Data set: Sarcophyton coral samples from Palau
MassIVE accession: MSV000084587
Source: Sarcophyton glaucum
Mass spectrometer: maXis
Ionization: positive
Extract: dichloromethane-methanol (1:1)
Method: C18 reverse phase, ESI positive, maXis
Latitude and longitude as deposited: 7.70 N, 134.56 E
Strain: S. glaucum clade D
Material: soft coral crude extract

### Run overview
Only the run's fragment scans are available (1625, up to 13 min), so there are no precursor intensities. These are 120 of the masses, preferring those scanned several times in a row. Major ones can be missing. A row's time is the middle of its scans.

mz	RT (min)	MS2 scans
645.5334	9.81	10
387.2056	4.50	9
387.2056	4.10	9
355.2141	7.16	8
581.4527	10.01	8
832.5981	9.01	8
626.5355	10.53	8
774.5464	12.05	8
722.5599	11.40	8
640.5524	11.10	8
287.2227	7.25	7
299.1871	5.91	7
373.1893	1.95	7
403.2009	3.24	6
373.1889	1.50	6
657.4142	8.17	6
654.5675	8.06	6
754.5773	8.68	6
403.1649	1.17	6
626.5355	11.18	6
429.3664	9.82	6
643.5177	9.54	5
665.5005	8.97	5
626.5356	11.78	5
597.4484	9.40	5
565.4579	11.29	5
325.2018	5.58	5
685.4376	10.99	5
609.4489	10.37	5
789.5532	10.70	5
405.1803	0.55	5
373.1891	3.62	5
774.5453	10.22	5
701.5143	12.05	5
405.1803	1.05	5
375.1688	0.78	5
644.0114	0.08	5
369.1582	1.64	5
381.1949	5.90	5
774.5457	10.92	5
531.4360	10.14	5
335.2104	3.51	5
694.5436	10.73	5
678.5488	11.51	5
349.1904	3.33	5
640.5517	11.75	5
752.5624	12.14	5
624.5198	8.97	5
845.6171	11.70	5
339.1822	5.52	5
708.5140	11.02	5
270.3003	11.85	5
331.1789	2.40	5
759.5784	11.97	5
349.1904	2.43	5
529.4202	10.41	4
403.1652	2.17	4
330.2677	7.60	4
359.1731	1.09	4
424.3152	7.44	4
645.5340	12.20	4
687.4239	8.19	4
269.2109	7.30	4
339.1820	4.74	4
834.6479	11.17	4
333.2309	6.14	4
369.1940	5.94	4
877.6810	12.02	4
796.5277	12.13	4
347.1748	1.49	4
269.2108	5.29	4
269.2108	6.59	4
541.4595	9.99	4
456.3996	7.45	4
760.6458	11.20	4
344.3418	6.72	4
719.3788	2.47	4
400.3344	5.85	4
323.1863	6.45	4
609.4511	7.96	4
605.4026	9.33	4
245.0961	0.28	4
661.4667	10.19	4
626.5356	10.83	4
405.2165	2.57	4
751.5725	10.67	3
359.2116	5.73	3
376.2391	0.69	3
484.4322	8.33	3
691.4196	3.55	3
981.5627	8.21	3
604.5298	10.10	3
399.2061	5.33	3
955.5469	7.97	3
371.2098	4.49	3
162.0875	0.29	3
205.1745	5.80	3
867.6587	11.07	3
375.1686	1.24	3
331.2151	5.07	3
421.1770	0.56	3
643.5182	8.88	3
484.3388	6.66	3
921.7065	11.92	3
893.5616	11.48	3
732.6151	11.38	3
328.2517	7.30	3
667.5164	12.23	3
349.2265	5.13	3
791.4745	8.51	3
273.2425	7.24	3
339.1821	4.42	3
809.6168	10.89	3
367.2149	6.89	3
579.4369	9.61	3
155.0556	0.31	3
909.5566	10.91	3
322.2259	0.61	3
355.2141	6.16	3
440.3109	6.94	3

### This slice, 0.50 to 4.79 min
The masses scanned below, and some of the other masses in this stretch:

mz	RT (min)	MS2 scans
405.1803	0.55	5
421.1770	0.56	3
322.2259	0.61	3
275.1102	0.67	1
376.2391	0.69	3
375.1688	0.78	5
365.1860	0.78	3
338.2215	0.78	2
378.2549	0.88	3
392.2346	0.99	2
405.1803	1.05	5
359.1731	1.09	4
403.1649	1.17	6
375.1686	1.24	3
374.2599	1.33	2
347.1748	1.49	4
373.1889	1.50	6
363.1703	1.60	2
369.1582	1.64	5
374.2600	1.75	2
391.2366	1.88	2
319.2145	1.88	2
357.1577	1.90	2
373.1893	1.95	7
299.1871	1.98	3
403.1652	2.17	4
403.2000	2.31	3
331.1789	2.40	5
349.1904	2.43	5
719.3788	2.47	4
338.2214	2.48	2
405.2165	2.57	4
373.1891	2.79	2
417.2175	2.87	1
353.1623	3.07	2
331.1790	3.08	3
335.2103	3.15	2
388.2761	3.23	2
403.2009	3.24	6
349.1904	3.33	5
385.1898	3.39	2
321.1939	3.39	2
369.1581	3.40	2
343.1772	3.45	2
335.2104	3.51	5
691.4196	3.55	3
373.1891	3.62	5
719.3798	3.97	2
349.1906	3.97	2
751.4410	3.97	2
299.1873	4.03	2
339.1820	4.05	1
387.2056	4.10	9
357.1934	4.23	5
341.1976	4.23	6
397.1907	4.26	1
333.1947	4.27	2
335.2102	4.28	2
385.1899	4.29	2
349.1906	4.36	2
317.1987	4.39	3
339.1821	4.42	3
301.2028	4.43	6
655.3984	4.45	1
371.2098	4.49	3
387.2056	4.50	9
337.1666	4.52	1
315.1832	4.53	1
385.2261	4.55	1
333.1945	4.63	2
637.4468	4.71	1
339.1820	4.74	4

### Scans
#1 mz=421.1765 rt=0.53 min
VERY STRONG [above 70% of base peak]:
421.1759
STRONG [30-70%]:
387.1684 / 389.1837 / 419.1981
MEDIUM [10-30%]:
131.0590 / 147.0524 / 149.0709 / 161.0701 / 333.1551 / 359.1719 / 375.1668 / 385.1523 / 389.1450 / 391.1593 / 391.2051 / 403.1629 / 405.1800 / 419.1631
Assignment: Best ion formula, uncertain: C24H25N2O5+. A better scan would help confirm this.

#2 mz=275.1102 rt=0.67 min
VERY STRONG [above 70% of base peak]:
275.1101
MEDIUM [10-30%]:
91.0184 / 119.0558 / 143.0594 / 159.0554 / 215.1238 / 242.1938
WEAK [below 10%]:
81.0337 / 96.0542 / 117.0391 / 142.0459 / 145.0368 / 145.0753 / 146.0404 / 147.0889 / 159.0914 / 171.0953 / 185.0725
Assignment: Low-mass fragments fit 81.0337 C5H5O+.

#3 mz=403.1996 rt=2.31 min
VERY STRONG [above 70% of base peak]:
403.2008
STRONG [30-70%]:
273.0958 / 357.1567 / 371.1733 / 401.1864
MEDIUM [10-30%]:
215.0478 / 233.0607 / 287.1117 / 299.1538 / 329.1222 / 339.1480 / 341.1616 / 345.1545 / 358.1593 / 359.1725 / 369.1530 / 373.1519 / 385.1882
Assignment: Precursor loses H2O to 385.1882, CH4O to 371.1733, C2H6O to 357.1567.

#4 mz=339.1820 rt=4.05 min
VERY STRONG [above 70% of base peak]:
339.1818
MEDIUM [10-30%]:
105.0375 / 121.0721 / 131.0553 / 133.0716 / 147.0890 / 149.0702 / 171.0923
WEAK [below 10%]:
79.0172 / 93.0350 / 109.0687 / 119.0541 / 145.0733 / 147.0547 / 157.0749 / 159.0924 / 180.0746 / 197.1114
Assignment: Best ion formula, uncertain: C19H23N4O2+.

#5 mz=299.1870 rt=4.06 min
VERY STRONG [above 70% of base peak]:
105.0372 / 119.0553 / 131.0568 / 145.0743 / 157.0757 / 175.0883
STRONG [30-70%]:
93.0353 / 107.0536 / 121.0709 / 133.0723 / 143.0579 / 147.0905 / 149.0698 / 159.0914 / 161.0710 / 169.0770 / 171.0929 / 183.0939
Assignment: Low-mass fragments fit 157.0757 C10H9N2+.

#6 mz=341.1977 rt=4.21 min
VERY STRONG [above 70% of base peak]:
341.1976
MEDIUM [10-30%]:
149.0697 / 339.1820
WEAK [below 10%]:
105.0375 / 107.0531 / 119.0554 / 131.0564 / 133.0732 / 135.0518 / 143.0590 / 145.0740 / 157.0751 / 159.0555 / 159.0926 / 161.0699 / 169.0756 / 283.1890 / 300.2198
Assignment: No annotation.

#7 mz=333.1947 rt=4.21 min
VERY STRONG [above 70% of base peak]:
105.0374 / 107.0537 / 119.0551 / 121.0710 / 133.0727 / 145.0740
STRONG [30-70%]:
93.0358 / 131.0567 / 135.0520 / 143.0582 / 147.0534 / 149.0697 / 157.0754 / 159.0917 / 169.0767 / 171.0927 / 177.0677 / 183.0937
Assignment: Not annotated.

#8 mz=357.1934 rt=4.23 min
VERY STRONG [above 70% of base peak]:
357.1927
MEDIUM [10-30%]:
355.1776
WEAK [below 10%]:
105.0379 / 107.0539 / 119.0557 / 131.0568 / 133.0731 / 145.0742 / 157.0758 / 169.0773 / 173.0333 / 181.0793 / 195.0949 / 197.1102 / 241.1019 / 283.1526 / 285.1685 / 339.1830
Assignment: Precursor loses H2O to 339.1830. Low-mass fragments fit 157.0758 C10H9N2+. Tentative formulas, best first: C17H30N2O4P+, score 0.16.

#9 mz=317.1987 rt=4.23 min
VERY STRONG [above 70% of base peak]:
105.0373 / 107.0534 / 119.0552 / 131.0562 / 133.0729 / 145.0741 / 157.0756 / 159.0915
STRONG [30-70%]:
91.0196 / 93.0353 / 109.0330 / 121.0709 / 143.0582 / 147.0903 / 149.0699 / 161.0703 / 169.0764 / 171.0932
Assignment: Low-mass fragments fit 169.0764 C11H9N2+, 157.0756 C10H9N2+.

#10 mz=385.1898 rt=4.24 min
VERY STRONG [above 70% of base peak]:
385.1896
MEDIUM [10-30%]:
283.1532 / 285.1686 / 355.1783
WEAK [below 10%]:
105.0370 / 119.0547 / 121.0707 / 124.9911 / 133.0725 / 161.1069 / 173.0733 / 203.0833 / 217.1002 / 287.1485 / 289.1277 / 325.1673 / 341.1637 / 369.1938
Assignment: Precursor loses CH2O to 355.1783, C2H4O2 to 325.1673. Low-mass fragments fit 161.1069 C10H13N2+.

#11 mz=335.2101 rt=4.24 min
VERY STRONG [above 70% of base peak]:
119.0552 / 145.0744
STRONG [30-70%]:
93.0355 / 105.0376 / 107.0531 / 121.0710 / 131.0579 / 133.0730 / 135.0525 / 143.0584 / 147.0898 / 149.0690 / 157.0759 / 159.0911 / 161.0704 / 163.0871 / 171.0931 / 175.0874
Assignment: Low-mass fragments fit 157.0759 C10H9N2+.

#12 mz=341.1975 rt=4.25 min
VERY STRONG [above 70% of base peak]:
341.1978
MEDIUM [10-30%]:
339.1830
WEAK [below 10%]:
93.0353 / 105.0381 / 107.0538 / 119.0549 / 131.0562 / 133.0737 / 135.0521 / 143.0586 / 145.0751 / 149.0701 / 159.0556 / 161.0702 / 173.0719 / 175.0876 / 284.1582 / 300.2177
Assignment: Unassigned.

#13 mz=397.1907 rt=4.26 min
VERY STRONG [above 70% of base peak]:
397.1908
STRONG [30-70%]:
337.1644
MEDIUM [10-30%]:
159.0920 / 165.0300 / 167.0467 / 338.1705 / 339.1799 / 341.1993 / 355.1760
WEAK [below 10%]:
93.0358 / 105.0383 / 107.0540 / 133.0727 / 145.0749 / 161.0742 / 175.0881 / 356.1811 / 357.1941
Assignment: Unknown.

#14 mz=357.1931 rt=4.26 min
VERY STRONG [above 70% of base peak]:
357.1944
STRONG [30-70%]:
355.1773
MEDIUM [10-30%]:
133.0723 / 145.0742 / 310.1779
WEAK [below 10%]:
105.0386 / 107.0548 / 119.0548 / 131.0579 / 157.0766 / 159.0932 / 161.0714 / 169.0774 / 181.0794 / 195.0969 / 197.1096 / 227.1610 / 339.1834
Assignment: Reads as iron adduct ion (FeC15H36NO3Na+). A better scan would help confirm this. Confidence 0.71.

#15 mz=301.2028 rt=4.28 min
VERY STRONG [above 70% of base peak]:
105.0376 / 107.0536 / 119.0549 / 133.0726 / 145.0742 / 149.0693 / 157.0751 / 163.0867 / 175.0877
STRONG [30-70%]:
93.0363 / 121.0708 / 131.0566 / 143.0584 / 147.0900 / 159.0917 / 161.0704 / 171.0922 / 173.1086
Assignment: Unknown.

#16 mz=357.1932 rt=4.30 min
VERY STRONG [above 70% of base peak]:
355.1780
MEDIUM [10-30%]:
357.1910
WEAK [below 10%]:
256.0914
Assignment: Reads as iron adduct ion (FeC15H36NO3Na+). A better scan would help confirm this. Confidence 0.72.

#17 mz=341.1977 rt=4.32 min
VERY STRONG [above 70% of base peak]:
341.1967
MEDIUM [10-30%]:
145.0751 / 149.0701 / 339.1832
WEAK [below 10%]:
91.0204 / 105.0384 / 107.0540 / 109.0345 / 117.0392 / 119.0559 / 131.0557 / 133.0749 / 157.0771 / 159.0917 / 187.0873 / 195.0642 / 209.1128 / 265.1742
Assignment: Unassigned.

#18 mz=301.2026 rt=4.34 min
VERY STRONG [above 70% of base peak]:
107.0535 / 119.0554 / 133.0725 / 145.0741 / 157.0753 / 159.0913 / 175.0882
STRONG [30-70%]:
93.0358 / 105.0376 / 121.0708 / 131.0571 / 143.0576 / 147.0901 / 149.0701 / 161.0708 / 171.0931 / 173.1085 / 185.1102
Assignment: Not annotated.

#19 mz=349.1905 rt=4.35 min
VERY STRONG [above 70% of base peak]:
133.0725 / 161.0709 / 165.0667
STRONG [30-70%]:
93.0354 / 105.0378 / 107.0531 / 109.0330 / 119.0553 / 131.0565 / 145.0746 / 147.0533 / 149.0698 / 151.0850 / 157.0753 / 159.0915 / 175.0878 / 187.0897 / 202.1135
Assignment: Not annotated.

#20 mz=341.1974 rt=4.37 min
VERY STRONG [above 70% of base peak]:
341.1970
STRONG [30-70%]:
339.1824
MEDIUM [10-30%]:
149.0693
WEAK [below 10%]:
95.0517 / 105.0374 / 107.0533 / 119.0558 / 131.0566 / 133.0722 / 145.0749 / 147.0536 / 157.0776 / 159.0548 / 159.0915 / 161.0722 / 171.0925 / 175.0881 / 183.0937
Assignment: Best ion formula, uncertain: C18H29O6+. May be an in-source fragment.

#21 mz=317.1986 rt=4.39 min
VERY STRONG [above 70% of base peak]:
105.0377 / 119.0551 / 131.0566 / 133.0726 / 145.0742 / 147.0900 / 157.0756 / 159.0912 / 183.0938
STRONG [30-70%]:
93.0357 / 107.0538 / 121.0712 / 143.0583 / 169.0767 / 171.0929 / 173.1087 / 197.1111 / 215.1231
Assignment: Low-mass fragments fit 157.0756 C10H9N2+.

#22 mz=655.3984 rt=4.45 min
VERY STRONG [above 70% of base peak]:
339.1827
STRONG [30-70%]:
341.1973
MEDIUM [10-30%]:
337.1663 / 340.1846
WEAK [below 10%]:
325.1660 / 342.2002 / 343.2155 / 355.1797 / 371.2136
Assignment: The ion is C40H56NaO6+.

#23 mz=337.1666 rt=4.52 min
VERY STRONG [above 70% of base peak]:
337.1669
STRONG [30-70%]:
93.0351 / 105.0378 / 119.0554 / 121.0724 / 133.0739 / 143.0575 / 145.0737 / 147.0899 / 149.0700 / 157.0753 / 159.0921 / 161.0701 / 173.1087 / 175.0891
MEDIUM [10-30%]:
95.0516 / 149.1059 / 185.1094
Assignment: No confident match or formula.

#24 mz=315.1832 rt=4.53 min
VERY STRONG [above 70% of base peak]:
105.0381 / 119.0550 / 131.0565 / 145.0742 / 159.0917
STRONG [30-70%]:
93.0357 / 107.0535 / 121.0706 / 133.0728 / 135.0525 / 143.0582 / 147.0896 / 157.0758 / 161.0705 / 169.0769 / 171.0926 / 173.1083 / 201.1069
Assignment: Low-mass fragments fit 157.0758 C10H9N2+.

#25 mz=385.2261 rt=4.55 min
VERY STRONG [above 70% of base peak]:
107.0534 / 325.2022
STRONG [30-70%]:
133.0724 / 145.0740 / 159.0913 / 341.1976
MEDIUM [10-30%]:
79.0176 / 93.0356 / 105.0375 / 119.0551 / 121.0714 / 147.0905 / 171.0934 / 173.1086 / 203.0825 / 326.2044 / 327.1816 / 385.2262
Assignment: Low-mass fragments fit 79.0176 C5H3O+.

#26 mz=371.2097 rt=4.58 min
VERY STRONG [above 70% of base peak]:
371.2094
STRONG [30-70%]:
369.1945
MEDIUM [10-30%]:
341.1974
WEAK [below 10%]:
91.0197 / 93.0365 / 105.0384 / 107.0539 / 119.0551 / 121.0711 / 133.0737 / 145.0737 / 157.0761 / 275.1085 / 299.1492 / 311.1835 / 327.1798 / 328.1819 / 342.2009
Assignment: Best ion formula, uncertain: C23H28N2NaO+. A better scan would help confirm this.

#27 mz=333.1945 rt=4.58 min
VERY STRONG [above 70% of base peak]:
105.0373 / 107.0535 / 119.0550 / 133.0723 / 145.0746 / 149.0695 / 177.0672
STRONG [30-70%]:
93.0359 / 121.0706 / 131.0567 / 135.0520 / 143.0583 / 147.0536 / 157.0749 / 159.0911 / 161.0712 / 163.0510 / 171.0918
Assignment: Not annotated.

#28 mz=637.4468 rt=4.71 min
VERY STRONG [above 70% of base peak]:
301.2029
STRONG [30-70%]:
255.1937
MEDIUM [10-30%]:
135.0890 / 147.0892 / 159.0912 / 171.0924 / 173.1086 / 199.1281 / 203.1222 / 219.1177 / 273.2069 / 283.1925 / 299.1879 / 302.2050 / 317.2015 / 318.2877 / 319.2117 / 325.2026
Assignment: Best ion formula, uncertain: C40H61O6+.

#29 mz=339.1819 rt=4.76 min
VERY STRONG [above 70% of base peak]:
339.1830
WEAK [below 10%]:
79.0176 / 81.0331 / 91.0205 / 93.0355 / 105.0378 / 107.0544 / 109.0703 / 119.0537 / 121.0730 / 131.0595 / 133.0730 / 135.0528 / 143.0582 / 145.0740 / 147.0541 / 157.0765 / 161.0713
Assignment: Low-mass fragments fit 157.0765 C10H9N2+, 81.0331 C5H5O+, 79.0176 C5H3O+.

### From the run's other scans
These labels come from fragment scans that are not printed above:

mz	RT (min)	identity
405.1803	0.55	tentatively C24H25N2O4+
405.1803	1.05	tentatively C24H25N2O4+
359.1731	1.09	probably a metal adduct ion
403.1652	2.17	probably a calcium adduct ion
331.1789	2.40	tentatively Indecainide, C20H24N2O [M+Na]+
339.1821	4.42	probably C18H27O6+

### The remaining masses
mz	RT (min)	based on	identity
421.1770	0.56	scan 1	tentatively C24H25N2O5+
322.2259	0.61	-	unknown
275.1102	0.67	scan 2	unknown
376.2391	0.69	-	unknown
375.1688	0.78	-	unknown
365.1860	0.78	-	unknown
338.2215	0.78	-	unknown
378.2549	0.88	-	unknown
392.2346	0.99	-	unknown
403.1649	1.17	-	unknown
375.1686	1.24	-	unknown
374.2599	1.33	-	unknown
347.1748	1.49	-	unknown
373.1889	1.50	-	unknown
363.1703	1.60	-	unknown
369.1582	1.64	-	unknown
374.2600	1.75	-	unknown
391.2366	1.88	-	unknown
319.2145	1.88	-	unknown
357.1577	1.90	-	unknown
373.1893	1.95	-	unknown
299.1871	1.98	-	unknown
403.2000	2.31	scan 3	unknown
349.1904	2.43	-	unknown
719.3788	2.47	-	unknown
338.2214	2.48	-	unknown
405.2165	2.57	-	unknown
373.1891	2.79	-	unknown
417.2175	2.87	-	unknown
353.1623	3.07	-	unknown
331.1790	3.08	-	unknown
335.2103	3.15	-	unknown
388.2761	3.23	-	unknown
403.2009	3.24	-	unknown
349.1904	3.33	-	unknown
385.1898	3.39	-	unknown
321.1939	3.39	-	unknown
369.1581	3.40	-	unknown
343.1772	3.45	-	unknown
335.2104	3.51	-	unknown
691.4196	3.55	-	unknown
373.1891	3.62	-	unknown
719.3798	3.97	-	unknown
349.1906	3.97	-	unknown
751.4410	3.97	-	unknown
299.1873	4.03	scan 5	unknown
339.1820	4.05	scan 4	tentatively C19H23N4O2+
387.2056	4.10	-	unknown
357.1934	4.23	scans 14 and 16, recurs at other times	probably an iron adduct ion (perhaps background, or a peak's tail)
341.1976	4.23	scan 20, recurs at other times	tentatively C18H29O6+ (perhaps background, or a peak's tail)
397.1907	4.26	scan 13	unknown
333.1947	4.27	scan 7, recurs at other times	unknown (perhaps background, or a peak's tail)
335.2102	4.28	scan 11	unknown
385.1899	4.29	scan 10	unknown
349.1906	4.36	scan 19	unknown
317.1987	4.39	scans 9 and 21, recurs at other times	unknown (perhaps background, or a peak's tail)
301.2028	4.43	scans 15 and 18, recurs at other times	unknown (perhaps background, or a peak's tail)
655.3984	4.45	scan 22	probably C40H56NaO6+
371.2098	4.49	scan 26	tentatively C23H28N2NaO+
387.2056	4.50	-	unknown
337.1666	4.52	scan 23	unknown
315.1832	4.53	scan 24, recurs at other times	unknown (perhaps background, or a peak's tail)
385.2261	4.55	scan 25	unknown
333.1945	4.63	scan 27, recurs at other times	unknown (perhaps background, or a peak's tail)
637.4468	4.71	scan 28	tentatively C40H61O6+
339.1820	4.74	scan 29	unknown